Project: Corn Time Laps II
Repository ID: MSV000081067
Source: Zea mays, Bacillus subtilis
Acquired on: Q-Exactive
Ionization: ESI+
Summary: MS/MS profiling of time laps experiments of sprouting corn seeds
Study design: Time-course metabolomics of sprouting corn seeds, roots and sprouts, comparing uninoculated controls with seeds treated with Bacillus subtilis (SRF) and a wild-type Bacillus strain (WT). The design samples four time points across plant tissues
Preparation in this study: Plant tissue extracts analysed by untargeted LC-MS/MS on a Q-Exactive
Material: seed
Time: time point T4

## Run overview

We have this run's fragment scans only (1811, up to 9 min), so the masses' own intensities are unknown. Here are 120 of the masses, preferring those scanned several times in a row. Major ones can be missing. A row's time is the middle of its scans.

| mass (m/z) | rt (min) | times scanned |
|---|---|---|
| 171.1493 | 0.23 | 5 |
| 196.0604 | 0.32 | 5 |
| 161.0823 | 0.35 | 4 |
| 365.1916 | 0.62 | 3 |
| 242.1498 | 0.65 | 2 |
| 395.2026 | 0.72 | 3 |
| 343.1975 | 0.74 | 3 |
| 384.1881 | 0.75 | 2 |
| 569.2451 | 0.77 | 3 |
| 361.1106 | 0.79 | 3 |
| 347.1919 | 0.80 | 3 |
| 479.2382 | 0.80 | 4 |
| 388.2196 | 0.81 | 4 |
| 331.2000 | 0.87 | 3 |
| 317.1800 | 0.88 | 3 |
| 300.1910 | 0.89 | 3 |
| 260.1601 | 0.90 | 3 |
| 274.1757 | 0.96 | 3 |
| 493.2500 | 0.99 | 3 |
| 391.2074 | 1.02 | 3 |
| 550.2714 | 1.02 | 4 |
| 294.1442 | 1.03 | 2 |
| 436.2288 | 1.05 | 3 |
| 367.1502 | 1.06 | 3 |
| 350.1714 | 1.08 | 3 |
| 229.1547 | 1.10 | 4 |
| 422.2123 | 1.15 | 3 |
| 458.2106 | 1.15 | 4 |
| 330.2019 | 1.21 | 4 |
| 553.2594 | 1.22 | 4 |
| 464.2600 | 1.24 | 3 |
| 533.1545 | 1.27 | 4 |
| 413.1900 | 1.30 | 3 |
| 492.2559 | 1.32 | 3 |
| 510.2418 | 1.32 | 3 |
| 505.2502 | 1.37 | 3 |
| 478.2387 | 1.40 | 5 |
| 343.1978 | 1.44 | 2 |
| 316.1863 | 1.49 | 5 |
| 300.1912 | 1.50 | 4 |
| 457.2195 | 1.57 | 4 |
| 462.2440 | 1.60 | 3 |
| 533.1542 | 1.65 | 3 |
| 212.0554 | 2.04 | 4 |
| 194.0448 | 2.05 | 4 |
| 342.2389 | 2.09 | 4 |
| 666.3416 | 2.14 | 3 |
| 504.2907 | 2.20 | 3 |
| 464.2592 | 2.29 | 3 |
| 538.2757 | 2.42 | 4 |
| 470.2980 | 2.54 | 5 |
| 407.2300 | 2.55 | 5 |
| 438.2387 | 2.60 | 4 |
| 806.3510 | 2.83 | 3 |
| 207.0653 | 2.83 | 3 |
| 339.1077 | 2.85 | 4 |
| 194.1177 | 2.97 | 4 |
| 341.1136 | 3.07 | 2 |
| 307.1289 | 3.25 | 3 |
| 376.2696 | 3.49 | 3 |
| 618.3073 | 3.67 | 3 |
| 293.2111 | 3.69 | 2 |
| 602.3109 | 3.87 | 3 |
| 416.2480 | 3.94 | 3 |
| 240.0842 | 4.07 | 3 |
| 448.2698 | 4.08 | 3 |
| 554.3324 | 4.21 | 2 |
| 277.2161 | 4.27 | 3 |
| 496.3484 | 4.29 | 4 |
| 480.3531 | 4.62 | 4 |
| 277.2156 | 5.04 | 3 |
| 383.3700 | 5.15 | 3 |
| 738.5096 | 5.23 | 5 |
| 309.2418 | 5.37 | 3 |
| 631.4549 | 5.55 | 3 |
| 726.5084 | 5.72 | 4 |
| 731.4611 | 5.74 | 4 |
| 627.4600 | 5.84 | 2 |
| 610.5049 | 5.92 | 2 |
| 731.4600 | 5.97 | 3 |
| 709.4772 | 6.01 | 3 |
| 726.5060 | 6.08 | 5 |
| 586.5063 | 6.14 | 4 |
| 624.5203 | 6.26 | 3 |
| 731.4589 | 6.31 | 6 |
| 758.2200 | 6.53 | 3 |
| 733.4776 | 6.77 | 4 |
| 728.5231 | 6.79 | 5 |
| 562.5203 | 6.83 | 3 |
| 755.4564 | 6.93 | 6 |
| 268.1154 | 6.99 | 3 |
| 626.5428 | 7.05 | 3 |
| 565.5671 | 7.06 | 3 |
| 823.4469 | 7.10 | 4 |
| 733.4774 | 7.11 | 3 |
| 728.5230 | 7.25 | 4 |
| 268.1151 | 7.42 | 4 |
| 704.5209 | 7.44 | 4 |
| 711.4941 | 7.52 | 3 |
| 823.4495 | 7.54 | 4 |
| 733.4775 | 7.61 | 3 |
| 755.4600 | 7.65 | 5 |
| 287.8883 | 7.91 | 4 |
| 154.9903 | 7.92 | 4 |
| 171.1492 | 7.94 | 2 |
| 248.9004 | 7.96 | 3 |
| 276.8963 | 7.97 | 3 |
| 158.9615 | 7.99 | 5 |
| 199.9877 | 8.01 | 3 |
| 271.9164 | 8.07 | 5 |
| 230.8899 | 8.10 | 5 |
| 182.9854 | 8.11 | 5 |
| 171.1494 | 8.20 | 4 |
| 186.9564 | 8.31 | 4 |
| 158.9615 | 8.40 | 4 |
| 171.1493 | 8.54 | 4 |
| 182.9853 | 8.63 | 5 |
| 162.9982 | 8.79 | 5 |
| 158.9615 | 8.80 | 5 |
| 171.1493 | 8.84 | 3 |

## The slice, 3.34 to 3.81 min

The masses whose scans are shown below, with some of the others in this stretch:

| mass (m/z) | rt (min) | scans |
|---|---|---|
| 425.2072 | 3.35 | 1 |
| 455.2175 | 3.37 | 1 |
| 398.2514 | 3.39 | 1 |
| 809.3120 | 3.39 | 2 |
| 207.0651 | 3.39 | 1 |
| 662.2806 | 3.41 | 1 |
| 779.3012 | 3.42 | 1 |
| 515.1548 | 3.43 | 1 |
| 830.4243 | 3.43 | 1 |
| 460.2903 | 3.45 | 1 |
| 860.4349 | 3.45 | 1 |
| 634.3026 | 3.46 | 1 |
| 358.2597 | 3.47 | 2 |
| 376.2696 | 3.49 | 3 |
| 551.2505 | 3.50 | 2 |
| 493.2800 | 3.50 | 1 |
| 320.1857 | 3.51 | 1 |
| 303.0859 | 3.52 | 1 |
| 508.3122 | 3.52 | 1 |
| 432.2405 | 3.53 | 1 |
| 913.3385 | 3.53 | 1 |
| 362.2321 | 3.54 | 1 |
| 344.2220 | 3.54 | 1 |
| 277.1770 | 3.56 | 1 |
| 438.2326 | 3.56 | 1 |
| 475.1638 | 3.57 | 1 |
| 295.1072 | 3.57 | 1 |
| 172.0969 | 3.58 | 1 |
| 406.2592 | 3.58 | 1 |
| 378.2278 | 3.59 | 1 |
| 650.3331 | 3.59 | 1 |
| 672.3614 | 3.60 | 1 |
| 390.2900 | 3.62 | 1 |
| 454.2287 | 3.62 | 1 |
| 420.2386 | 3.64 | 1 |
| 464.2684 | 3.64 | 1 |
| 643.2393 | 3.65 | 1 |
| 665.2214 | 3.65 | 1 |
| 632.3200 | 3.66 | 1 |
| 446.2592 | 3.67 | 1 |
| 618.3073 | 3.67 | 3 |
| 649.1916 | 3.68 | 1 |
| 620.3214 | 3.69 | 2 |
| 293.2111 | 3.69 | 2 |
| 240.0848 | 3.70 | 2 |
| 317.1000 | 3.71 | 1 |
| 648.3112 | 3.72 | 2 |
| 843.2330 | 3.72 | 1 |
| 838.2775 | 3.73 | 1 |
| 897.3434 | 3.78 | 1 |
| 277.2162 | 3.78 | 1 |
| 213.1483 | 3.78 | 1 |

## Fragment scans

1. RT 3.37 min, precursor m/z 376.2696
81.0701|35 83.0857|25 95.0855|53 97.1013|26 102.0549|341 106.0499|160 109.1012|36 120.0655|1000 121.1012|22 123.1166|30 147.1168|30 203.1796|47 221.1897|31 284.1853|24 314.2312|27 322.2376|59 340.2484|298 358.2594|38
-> Ion C19H38NO6+, likely [M+H]+ of C19H37NO6; structure open. Estimated probability 0.96.
Peak formulas, by exact mass:
- m/z 340.2484 C19H34NO4+ loss of 2 H2O
- m/z 322.2376 C19H32NO3+ loss of 3 H2O
- m/z 203.1796 C15H23+
- m/z 120.0655 C4H10NO3+
- m/z 106.0499 C3H8NO3+
- m/z 102.0549 C4H8NO2+
- m/z 95.0855 C7H11+

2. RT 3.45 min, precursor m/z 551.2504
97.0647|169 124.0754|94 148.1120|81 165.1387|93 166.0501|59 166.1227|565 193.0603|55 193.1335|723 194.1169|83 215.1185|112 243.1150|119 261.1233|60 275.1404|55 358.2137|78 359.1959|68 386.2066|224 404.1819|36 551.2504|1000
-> Tentative composition C29H35N4O7+. Estimated probability 0.51.
Peak formulas, by exact mass:
- m/z 551.2504 C29H35N4O7+ precursor
- m/z 404.1819 C20H26N3O6+
- m/z 386.2066 C21H28N3O4+
- m/z 359.1959 C20H27N2O4+
- m/z 358.2137 C20H28N3O3+
- m/z 275.1404 C15H19N2O3+
- m/z 261.1233 C14H17N2O3+
- m/z 215.1185 C13H15N2O+
- m/z 194.1169 C11H16NO2+
- m/z 193.1335 C11H17N2O+
- m/z 193.0603 C9H9N2O3+
- m/z 166.1227 C10H16NO+
- m/z 166.0501 C8H8NO3+
- m/z 165.1387 C10H17N2+
- m/z 148.1120 C10H14N+
- m/z 124.0754 C7H10NO+
- m/z 97.0647 C6H9O+

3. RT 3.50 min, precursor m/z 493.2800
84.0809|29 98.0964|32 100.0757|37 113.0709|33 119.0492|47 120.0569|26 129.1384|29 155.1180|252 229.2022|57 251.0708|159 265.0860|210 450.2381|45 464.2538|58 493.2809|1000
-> [M+H]+ of C28H36N4O4; a weak lead is O=C1C2c3cc(ccc3OC2c2ccc(O)cc2)C2CC(O)=NCCCN1CCCCNCCCN2 or something close to it. Estimated probability 0.52. Likely class: 2-arylbenzofuran flavonoids.
Possible structures for C28H36N4O4 [M+H]+ (probability):
- O=C1C2c3cc(ccc3OC2c2ccc(O)cc2)C2CC(O)=NCCCN1CCCCNCCCN2 0.35
- O=C1CC2NCCCNCCCCN(CCCN1)C(=O)C=Cc1ccc(O)c(c1)Oc1ccc2cc1 0.12
- O=C1CC2NCCCNCCCCN(CCCN1)C(=O)C1c3c(cccc32)OC1c1ccc(O)cc1 0.11
- O=C1CC2NCCCCNCCCN(CCCN1)C(=O)C1c3cc2ccc3OC1c1ccc(O)cc1 0.06
- other 0.36
Peak formulas, by exact mass:
- m/z 493.2809 C28H37N4O4+ precursor
- m/z 464.2538 C27H34N3O4+ loss of CH3N
- m/z 450.2381 C26H32N3O4+ loss of C2H5N
- m/z 265.0860 C17H13O3+
- m/z 251.0708 C16H11O3+
- m/z 229.2022 C11H25N4O+
- m/z 155.1180 C8H15N2O+
- m/z 129.1384 C7H17N2+
- m/z 120.0569 C8H8O+•
- m/z 119.0492 C8H7O+
- m/z 113.0709 C5H9N2O+
- m/z 100.0757 C5H10NO+
- m/z 98.0964 C6H12N+
- m/z 84.0809 C5H10N+

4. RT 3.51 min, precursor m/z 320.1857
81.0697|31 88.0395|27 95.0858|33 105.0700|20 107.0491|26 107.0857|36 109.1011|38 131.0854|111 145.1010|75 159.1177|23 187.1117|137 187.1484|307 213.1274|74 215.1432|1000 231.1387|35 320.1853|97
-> Composition C18H26NO4+; not identified further. Estimated probability 1.00.
Peak formulas, by exact mass:
- m/z 320.1853 C18H26NO4+ precursor
- m/z 215.1432 C15H19O+
- m/z 213.1274 C15H17O+
- m/z 187.1484 C14H19+
- m/z 187.1117 C13H15O+
- m/z 145.1010 C11H13+
- m/z 131.0854 C10H11+

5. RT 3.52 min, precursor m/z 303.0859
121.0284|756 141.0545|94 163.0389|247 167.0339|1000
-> Ion C16H15O6+, likely [M+H]+ of C16H14O6; structure open. Estimated probability 1.00. Likely class: Linear 1,3-diarylpropanoids.
Peak formulas, by exact mass:
- m/z 167.0339 C8H7O4+
- m/z 163.0389 C9H7O3+
- m/z 141.0545 C7H9O3+
- m/z 121.0284 C7H5O2+

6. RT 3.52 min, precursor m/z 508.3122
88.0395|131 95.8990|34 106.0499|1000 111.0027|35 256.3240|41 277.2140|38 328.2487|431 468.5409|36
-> Losses from the precursor: C6H12O6 to 328.2487. Low-mass fragments fit 106.0499 C3H8NO3+, 88.0395 C3H6NO2+. Formula candidates: C24H46NO10+ 0.45.

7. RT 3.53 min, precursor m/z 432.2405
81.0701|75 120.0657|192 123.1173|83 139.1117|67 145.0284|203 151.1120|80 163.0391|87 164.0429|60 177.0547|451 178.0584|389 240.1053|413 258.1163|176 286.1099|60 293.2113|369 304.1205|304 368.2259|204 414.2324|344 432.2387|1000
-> Ion C21H38NO6S+, likely [M+H]+ of C21H37NO6S; structure open. A better scan would help confirm this. Estimated probability 0.81.
Peak formulas, by exact mass:
- m/z 432.2387 C21H38NO6S+ precursor
- m/z 414.2324 C21H36NO5S+ loss of H2O
- m/z 368.2259 C20H34NO3S+ loss of CH2O2 + H2O
- m/z 304.1205 C13H22NO5S+
- m/z 293.2113 C18H29O3+
- m/z 286.1099 C13H20NO4S+
- m/z 258.1163 C12H20NO3S+
- m/z 240.1053 C12H18NO2S+
- m/z 177.0547 C10H9O3+
- m/z 163.0391 C9H7O3+
- m/z 151.1120 C10H15O+
- m/z 145.0284 C9H5O2+
- m/z 139.1117 C9H15O+
- m/z 123.1173 C9H15+
- m/z 120.0657 C4H10NO3+
- m/z 81.0701 C6H9+

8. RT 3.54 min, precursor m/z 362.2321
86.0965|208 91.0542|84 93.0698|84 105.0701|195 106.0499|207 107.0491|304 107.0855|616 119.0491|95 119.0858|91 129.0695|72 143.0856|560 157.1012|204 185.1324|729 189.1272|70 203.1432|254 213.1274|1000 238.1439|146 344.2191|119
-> Composition C21H32NO4+; not identified further. Estimated probability 0.96.
Peak formulas, by exact mass:
- m/z 238.1439 C13H20NO3+
- m/z 213.1274 C15H17O+
- m/z 203.1432 C14H19O+
- m/z 189.1272 C13H17O+
- m/z 185.1324 C14H17+
- m/z 157.1012 C12H13+
- m/z 143.0856 C11H11+
- m/z 129.0695 C10H9+
- m/z 119.0858 C9H11+
- m/z 119.0491 C8H7O+
- m/z 107.0855 C8H11+
- m/z 107.0491 C7H7O+
- m/z 106.0499 C3H8NO3+
- m/z 105.0701 C8H9+
- m/z 93.0698 C7H9+
- m/z 91.0542 C7H7+
- m/z 86.0965 C5H12N+

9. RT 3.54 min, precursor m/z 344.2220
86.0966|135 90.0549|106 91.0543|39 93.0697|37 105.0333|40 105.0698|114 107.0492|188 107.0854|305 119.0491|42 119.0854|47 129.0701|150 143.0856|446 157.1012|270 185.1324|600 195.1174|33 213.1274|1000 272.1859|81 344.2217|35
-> Composition C21H30NO3+; not identified further. Estimated probability 0.93.
Peak formulas, by exact mass:
- m/z 344.2217 C21H30NO3+ precursor
- m/z 213.1274 C15H17O+
- m/z 185.1324 C14H17+
- m/z 157.1012 C12H13+
- m/z 143.0856 C11H11+
- m/z 129.0701 C10H9+
- m/z 119.0854 C9H11+
- m/z 119.0491 C8H7O+
- m/z 107.0854 C8H11+
- m/z 107.0492 C7H7O+
- m/z 105.0698 C8H9+
- m/z 90.0549 C3H8NO2+
- m/z 86.0966 C5H12N+

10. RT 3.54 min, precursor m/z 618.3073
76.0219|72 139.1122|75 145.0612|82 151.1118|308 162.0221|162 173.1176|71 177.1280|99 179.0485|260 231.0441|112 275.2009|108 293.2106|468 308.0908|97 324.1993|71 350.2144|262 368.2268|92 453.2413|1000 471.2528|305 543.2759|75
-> Ion C28H48N3O10S+, likely [M+H]+ of C28H47N3O10S; structure open. Estimated probability 0.83.
Possible structures for C28H47N3O10S [M+H]+ (probability):
- CCCCCC(O)C(C=CC(=O)CCCCCCCC(=O)O)SCC(NC(=O)CCC(N)C(=O)O)C(=O)NCC(=O)O (in silico) 0.11
- other 0.89
Peak formulas, by exact mass:
- m/z 543.2759 C26H43N2O8S+ loss of C2H5NO2
- m/z 471.2528 C23H39N2O6S+
- m/z 350.2144 C20H32NO2S+
- m/z 324.1993 C18H30NO2S+
- m/z 293.2106 C18H29O3+
- m/z 275.2009 C18H27O2+
- m/z 177.1280 C12H17O+
- m/z 173.1176 C9H17O3+
- m/z 162.0221 C5H8NO3S+
- m/z 151.1118 C10H15O+
- m/z 145.0612 C5H9N2O3+
- m/z 139.1122 C9H15O+
- m/z 76.0219 C2H6NS+

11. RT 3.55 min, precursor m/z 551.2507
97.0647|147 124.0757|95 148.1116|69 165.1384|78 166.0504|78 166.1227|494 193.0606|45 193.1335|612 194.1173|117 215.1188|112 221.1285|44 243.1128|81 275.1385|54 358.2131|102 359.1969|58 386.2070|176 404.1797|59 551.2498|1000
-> Tentative composition C29H35N4O7+. Estimated probability 0.51.
Peak formulas, by exact mass:
- m/z 551.2498 C29H35N4O7+ precursor
- m/z 404.1797 C20H26N3O6+
- m/z 386.2070 C21H28N3O4+
- m/z 359.1969 C20H27N2O4+
- m/z 358.2131 C20H28N3O3+
- m/z 275.1385 C15H19N2O3+
- m/z 243.1128 C14H15N2O2+
- m/z 221.1285 C12H17N2O2+
- m/z 215.1188 C13H15N2O+
- m/z 194.1173 C11H16NO2+
- m/z 193.1335 C11H17N2O+
- m/z 193.0606 C9H9N2O3+
- m/z 166.1227 C10H16NO+
- m/z 166.0504 C8H8NO3+
- m/z 165.1384 C10H17N2+
- m/z 148.1116 C10H14N+
- m/z 124.0757 C7H10NO+
- m/z 97.0647 C6H9O+

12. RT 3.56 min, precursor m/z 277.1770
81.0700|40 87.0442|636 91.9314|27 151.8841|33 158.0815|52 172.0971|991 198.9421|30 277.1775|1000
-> Tentative composition C12H25N2O5+. A better scan would help confirm this. Estimated probability 0.84.
Peak formulas, by exact mass:
- m/z 277.1775 C12H25N2O5+ precursor
- m/z 172.0971 C8H14NO3+
- m/z 158.0815 C7H12NO3+
- m/z 87.0442 C4H7O2+
- m/z 81.0700 C6H9+

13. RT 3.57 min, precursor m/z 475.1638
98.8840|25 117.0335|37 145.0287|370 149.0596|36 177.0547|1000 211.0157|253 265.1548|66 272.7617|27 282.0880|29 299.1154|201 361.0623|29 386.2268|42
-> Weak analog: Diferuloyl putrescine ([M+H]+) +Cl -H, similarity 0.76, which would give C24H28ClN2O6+.

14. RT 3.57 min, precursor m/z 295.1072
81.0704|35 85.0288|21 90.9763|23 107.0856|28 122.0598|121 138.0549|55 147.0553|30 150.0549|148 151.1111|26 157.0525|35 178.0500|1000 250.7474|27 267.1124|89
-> Best formula C17H14N2O3 as [M+H]+; not identified further.
Peak formulas, by exact mass:
- m/z 267.1124 C16H15N2O2+ loss of CO
- m/z 178.0500 C9H8NO3+
- m/z 150.0549 C8H8NO2+
- m/z 138.0549 C7H8NO2+
- m/z 122.0598 C7H8NO+

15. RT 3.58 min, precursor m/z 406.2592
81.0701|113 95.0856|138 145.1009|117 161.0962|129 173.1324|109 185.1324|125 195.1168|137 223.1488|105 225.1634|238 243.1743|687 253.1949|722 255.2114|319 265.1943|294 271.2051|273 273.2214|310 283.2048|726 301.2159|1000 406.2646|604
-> Formula candidates: C23H36NO5+ 0.85. Under C23H36NO5+: assigned ions: 301.2159 C20H29O2+, 283.2048 C20H27O+, 273.2214 C19H29O+, 271.2051 C19H27O+, 265.1943 C20H25+, 255.2114 C19H27+, 253.1949 C19H25+, 243.1743 C17H23O+, 225.1634 C17H21+, 223.1488 C17H19+, 195.1168 C15H15+, 185.1324 C14H17+, 173.1324 C13H17+, 161.0962 C11H13O+, 145.1009 C11H13+, 95.0856 C7H11+, 81.0701 C6H9+.

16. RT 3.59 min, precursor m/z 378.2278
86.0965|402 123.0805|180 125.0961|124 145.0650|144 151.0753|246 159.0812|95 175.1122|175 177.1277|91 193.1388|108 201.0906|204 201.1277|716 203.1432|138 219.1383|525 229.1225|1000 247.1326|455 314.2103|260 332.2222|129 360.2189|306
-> Ion C21H32NO5+, likely [M+H]+ of C21H31NO5; structure open. Estimated probability 0.97.
Peak formulas, by exact mass:
- m/z 360.2189 C21H30NO4+ loss of H2O
- m/z 332.2222 C20H30NO3+ loss of CH2O2
- m/z 314.2103 C20H28NO2+ loss of CH2O2 + H2O
- m/z 247.1326 C15H19O3+
- m/z 229.1225 C15H17O2+
- m/z 219.1383 C14H19O2+
- m/z 203.1432 C14H19O+
- m/z 201.1277 C14H17O+
- m/z 201.0906 C13H13O2+
- m/z 177.1277 C12H17O+
- m/z 175.1122 C12H15O+
- m/z 159.0812 C11H11O+
- m/z 151.0753 C9H11O2+
- m/z 145.0650 C10H9O+
- m/z 125.0961 C8H13O+
- m/z 123.0805 C8H11O+
- m/z 86.0965 C5H12N+

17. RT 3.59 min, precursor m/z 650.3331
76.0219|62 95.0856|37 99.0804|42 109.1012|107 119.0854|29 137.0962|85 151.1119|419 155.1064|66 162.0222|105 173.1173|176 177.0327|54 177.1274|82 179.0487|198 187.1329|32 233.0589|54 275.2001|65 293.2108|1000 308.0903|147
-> Tentative composition C29H52N3O11S+. This ion alone may not settle the call. Estimated probability 0.60.
Peak formulas, by exact mass:
- m/z 293.2108 C18H29O3+
- m/z 275.2001 C18H27O2+
- m/z 177.1274 C12H17O+
- m/z 173.1173 C9H17O3+
- m/z 162.0222 C5H8NO3S+
- m/z 155.1064 C9H15O2+
- m/z 151.1119 C10H15O+
- m/z 137.0962 C9H13O+
- m/z 109.1012 C8H13+
- m/z 99.0804 C6H11O+
- m/z 76.0219 C2H6NS+

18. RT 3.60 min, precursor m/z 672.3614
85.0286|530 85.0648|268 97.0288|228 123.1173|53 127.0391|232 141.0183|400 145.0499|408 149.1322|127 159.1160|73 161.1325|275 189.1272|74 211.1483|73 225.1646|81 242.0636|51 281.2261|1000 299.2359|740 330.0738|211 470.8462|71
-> Ion C33H54NO13+, likely [M+NH4]+ of C33H50O13; structure open. Estimated probability 0.87. Likely class: Steroids and steroid derivatives.
Peak formulas, by exact mass:
- m/z 330.0738 C17H14O7+•
- m/z 299.2359 C21H31O+
- m/z 281.2261 C21H29+
- m/z 225.1646 C17H21+
- m/z 211.1483 C16H19+
- m/z 189.1272 C13H17O+
- m/z 161.1325 C12H17+
- m/z 159.1160 C12H15+
- m/z 149.1322 C11H17+
- m/z 145.0499 C6H9O4+
- m/z 141.0183 C6H5O4+
- m/z 127.0391 C6H7O3+
- m/z 123.1173 C9H15+
- m/z 97.0288 C5H5O2+
- m/z 85.0648 C5H9O+
- m/z 85.0286 C4H5O2+

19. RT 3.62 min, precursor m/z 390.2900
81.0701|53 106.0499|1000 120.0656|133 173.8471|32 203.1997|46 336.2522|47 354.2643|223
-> Low-mass fragments fit 120.0656 C4H10NO3+, 106.0499 C3H8NO3+, 81.0701 C6H9+.

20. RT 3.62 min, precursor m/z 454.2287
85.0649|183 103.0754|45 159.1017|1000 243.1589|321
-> Ion C19H36NO11+, likely [M+NH4]+ of C19H32O11; structure open. Estimated probability 0.99.
Peak formulas, by exact mass:
- m/z 243.1589 C13H23O4+
- m/z 159.1017 C8H15O3+
- m/z 103.0754 C5H11O2+
- m/z 85.0649 C5H9O+

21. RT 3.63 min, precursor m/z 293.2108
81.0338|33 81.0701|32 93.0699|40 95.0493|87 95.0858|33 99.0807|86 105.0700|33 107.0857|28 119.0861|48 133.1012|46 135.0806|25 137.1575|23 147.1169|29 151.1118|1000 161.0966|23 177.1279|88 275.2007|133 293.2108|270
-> Composition C18H29O3+; not identified further. Estimated probability 1.00.
Peak formulas, by exact mass:
- m/z 293.2108 C18H29O3+ precursor
- m/z 275.2007 C18H27O2+ loss of H2O
- m/z 177.1279 C12H17O+
- m/z 151.1118 C10H15O+
- m/z 133.1012 C10H13+
- m/z 119.0861 C9H11+
- m/z 99.0807 C6H11O+
- m/z 95.0493 C6H7O+
- m/z 93.0699 C7H9+

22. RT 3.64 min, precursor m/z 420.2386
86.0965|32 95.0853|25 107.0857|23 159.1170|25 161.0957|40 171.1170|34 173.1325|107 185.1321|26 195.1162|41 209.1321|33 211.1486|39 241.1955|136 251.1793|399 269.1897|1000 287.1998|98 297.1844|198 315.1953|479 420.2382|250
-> Tentative composition C23H34NO6+. Estimated probability 0.65.
Peak formulas, by exact mass:
- m/z 420.2382 C23H34NO6+ precursor
- m/z 315.1953 C20H27O3+
- m/z 297.1844 C20H25O2+
- m/z 287.1998 C19H27O2+
- m/z 269.1897 C19H25O+
- m/z 251.1793 C19H23+
- m/z 241.1955 C18H25+
- m/z 195.1162 C15H15+
- m/z 173.1325 C13H17+
- m/z 161.0957 C11H13O+

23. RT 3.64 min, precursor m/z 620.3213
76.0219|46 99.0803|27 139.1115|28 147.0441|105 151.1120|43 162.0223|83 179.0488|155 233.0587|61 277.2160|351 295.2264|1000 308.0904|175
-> Tentative composition C28H50N3O10S+. Estimated probability 0.88. Likely class: Carboxylic acids and derivatives.
Peak formulas, by exact mass:
- m/z 295.2264 C18H31O3+
- m/z 277.2160 C18H29O2+
- m/z 162.0223 C5H8NO3S+
- m/z 151.1120 C10H15O+
- m/z 147.0441 C9H7O2+
- m/z 76.0219 C2H6NS+

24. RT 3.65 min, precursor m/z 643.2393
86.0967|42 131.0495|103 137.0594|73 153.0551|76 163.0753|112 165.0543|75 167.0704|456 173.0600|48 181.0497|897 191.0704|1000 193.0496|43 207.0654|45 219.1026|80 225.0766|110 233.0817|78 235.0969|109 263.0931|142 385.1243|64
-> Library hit: HDPP-syringaresinol; C33H38O13; [M+H]+; COc1cc(C(=O)C(CO)Oc2c(OC)cc(C3OCC4C(c5cc(OC)c(O)c(OC)c5)OCC34)cc2OC)cc(OC)c1O.
Peak formulas, by exact mass:
- m/z 263.0931 C14H15O5+
- m/z 235.0969 C13H15O4+
- m/z 233.0817 C13H13O4+
- m/z 225.0766 C11H13O5+ from *C(CO)C(=O)c1cc(OC)c(O)c(OC)c1
- m/z 219.1026 C13H15O3+
- m/z 207.0654 C11H11O4+
- m/z 191.0704 C11H11O3+
- m/z 181.0497 C9H9O4+ from *C(=O)c1cc(OC)c(O)c(OC)c1
- m/z 173.0600 C11H9O2+
- m/z 167.0704 C9H11O3+
- m/z 165.0543 C9H9O3+
- m/z 163.0753 C10H11O2+
- m/z 153.0551 C8H9O3+ from *c1cc(OC)c(O)c(OC)c1
- m/z 137.0594 C8H9O2+
- m/z 131.0495 C9H7O+

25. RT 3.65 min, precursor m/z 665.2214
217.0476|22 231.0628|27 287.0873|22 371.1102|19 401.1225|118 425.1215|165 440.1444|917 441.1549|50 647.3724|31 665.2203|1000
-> Elutes with scan 24, and the two masses fit one molecule, C33H38O13, as [M+H]+ there and [M+Na]+ here. The ion is then C33H38NaO13+.
Possible structures for C33H38O13 [M+Na]+ (probability):
- HDPP-syringaresinol, COc1cc(C(=O)C(CO)Oc2c(OC)cc(C3OCC4C(c5cc(OC)c(O)c(OC)c5)OCC34)cc2OC)cc(OC)c1O (in silico) 0.23
- other 0.77
Peak formulas, by exact mass:
- m/z 665.2203 C33H38NaO13+ precursor
- m/z 441.1549 C24H25O8+

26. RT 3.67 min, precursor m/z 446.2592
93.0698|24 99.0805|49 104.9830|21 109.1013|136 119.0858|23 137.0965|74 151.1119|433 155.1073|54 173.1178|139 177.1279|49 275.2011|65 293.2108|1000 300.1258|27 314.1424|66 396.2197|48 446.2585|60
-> Low-mass fragments fit 173.1178 C9H17O3+, 155.1073 C9H15O2+, 137.0965 C9H13O+, 109.1013 C8H13+. Formula candidates: C22H40NO6S+ 0.13.

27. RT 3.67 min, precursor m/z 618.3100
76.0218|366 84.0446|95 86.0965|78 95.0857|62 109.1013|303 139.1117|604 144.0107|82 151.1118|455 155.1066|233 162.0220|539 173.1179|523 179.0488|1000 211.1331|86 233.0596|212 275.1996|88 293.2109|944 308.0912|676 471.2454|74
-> Ion C28H48N3O10S+, likely [M+H]+ of C28H47N3O10S; structure open. Estimated probability 0.71. Likely class: Carboxylic acids and derivatives.
Peak formulas, by exact mass:
- m/z 293.2109 C18H29O3+
- m/z 275.1996 C18H27O2+
- m/z 211.1331 C12H19O3+
- m/z 173.1179 C9H17O3+
- m/z 162.0220 C5H8NO3S+
- m/z 155.1066 C9H15O2+
- m/z 151.1118 C10H15O+
- m/z 144.0107 C5H6NO2S+
- m/z 139.1117 C9H15O+
- m/z 109.1013 C8H13+
- m/z 95.0857 C7H11+
- m/z 86.0965 C5H12N+
- m/z 84.0446 C4H6NO+
- m/z 76.0218 C2H6NS+

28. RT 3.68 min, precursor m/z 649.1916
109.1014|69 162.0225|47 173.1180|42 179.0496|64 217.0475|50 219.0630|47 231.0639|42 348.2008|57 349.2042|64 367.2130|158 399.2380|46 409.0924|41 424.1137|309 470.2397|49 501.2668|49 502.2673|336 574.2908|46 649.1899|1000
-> Tentative composition C32H34NaO13+. A better scan would help confirm this.

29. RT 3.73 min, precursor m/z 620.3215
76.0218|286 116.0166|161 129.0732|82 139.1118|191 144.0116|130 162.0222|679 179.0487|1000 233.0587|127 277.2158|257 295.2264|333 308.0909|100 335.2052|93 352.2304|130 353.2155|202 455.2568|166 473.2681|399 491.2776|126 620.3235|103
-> Ion C28H50N3O10S+, likely [M+H]+ of C28H49N3O10S; structure open. Estimated probability 0.84. Likely class: Carboxylic acids and derivatives.
Possible structures for C28H49N3O10S [M+H]+ (probability):
- CCCCCC(O)C(CC(=O)CCCCCCCCC(=O)O)SCC(NC(=O)CCC(N)C(=O)O)C(=O)NCC(=O)O (in silico) 0.11
- CCCCCCC(=O)CC(SCC(NC(=O)CCC(N)C(=O)O)C(=O)NCC(=O)O)C(O)CCCCCCCC(=O)O (in silico) 0.03
- other 0.86
Peak formulas, by exact mass:
- m/z 620.3235 C28H50N3O10S+ precursor
- m/z 491.2776 C23H43N2O7S+
- m/z 473.2681 C23H41N2O6S+
- m/z 352.2304 C20H34NO2S+
- m/z 295.2264 C18H31O3+
- m/z 277.2158 C18H29O2+
- m/z 162.0222 C5H8NO3S+
- m/z 144.0116 C5H6NO2S+
- m/z 139.1118 C9H15O+
- m/z 129.0732 C7H13S+
- m/z 116.0166 C4H6NOS+
- m/z 76.0218 C2H6NS+

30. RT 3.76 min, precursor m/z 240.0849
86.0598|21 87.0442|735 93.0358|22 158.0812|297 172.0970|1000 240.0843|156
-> Ion C9H15NNaO5+, likely [M+Na]+ of C9H15NO5; structure open. Estimated probability 0.86. Likely class: Carboxylic acids and derivatives. This ion alone may not settle the call.
Peak formulas, by exact mass:
- m/z 240.0843 C9H15NNaO5+ precursor
- m/z 172.0970 C8H14NO3+ loss of CHNaO2
- m/z 158.0812 C7H12NO3+ loss of C2H3NaO2
- m/z 87.0442 C4H7O2+

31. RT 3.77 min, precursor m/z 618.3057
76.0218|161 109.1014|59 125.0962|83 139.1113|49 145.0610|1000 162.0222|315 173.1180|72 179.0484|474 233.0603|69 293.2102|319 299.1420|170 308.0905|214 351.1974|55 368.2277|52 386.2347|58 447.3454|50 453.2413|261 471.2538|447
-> Tentative composition C28H48N3O10S+. Estimated probability 0.56.
Peak formulas, by exact mass:
- m/z 471.2538 C23H39N2O6S+
- m/z 293.2102 C18H29O3+
- m/z 173.1180 C9H17O3+
- m/z 162.0222 C5H8NO3S+
- m/z 145.0610 C5H9N2O3+
- m/z 139.1113 C9H15O+
- m/z 125.0962 C8H13O+
- m/z 109.1014 C8H13+
- m/z 76.0218 C2H6NS+

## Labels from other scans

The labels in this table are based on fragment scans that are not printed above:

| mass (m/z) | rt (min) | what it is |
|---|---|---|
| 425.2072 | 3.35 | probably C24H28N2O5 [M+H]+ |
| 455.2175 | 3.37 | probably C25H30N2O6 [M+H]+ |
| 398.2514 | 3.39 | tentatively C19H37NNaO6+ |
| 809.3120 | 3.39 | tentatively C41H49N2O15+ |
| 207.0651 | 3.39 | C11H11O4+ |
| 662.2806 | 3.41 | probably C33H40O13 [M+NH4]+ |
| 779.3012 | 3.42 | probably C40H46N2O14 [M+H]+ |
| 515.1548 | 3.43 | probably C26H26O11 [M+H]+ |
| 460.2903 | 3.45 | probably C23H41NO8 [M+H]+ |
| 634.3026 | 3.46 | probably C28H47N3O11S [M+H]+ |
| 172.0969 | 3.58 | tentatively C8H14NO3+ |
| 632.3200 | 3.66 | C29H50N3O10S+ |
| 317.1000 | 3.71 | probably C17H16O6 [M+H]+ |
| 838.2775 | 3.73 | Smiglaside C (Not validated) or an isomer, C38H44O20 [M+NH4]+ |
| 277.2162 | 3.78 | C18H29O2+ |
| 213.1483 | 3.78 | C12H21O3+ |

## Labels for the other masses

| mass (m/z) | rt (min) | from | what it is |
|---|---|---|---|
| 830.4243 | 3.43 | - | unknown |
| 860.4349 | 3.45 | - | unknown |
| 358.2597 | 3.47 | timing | probably [M+H-H2O]+ of the molecule that gives 376.2696 (C19H37NO6) |
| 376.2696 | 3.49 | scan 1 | probably C19H37NO6 [M+H]+ |
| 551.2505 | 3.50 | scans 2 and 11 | tentatively C29H35N4O7+ |
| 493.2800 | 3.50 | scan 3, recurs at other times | tentatively O=C1C2c3cc(ccc3OC2c2ccc(O)cc2)C2CC(O)=NCCCN1CCCCNCCCN2 or an isomer, C28H36N4O4 [M+H]+ (perhaps background, or a peak's tail) |
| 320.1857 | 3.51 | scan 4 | C18H26NO4+ |
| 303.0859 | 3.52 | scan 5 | probably C16H14O6 [M+H]+ |
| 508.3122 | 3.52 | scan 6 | unknown |
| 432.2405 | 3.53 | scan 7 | probably C21H37NO6S [M+H]+ |
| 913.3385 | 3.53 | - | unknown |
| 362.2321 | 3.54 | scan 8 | C21H32NO4+ |
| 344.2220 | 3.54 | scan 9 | C21H30NO3+ |
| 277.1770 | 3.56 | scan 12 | tentatively C12H25N2O5+ |
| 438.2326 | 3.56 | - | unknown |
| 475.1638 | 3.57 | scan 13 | unknown |
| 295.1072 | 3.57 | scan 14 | probably C17H14N2O3 [M+H]+ |
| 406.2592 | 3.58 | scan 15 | unknown |
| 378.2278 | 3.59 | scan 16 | probably C21H31NO5 [M+H]+ |
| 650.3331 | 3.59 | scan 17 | tentatively C29H52N3O11S+ |
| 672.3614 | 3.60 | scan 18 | probably C33H50O13 [M+NH4]+ |
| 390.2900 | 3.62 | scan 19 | unknown |
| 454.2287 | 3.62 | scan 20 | probably C19H32O11 [M+NH4]+ |
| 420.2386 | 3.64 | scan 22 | tentatively C23H34NO6+ |
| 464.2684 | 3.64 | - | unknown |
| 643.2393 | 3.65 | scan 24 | putatively HDPP-syringaresinol, C33H38O13 [M+H]+ |
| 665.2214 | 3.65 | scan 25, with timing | probably [M+Na]+ of the molecule that gives 643.2393 (putatively HDPP-syringaresinol) |
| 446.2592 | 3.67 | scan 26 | unknown |
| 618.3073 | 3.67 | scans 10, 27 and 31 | probably C28H47N3O10S [M+H]+ |
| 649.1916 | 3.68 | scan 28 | tentatively C32H34NaO13+ |
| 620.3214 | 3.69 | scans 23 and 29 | probably C28H49N3O10S [M+H]+ |
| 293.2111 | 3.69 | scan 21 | C18H29O3+ |
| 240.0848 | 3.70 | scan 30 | probably C9H15NO5 [M+Na]+ |
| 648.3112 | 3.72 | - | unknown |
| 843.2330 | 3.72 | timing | probably [M+Na]+ of the molecule that gives 838.2775 (Smiglaside C (Not validated) or an isomer) |
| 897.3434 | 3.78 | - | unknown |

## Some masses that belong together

- At 3.49 min, 2 masses probably come from one molecule, C19H37NO6: 376.2696 [M+H]+ and 358.2597 [M+H-H2O]+.
- At 3.65 min, 2 masses probably come from one molecule, putatively HDPP-syringaresinol (C33H38O13): 643.2393 [M+H]+ and 665.2214 [M+Na]+.
- At 3.73 min, 2 masses probably come from one molecule, Smiglaside C (Not validated) or an isomer (C38H44O20): 838.2775 [M+NH4]+ and 843.2330 [M+Na]+.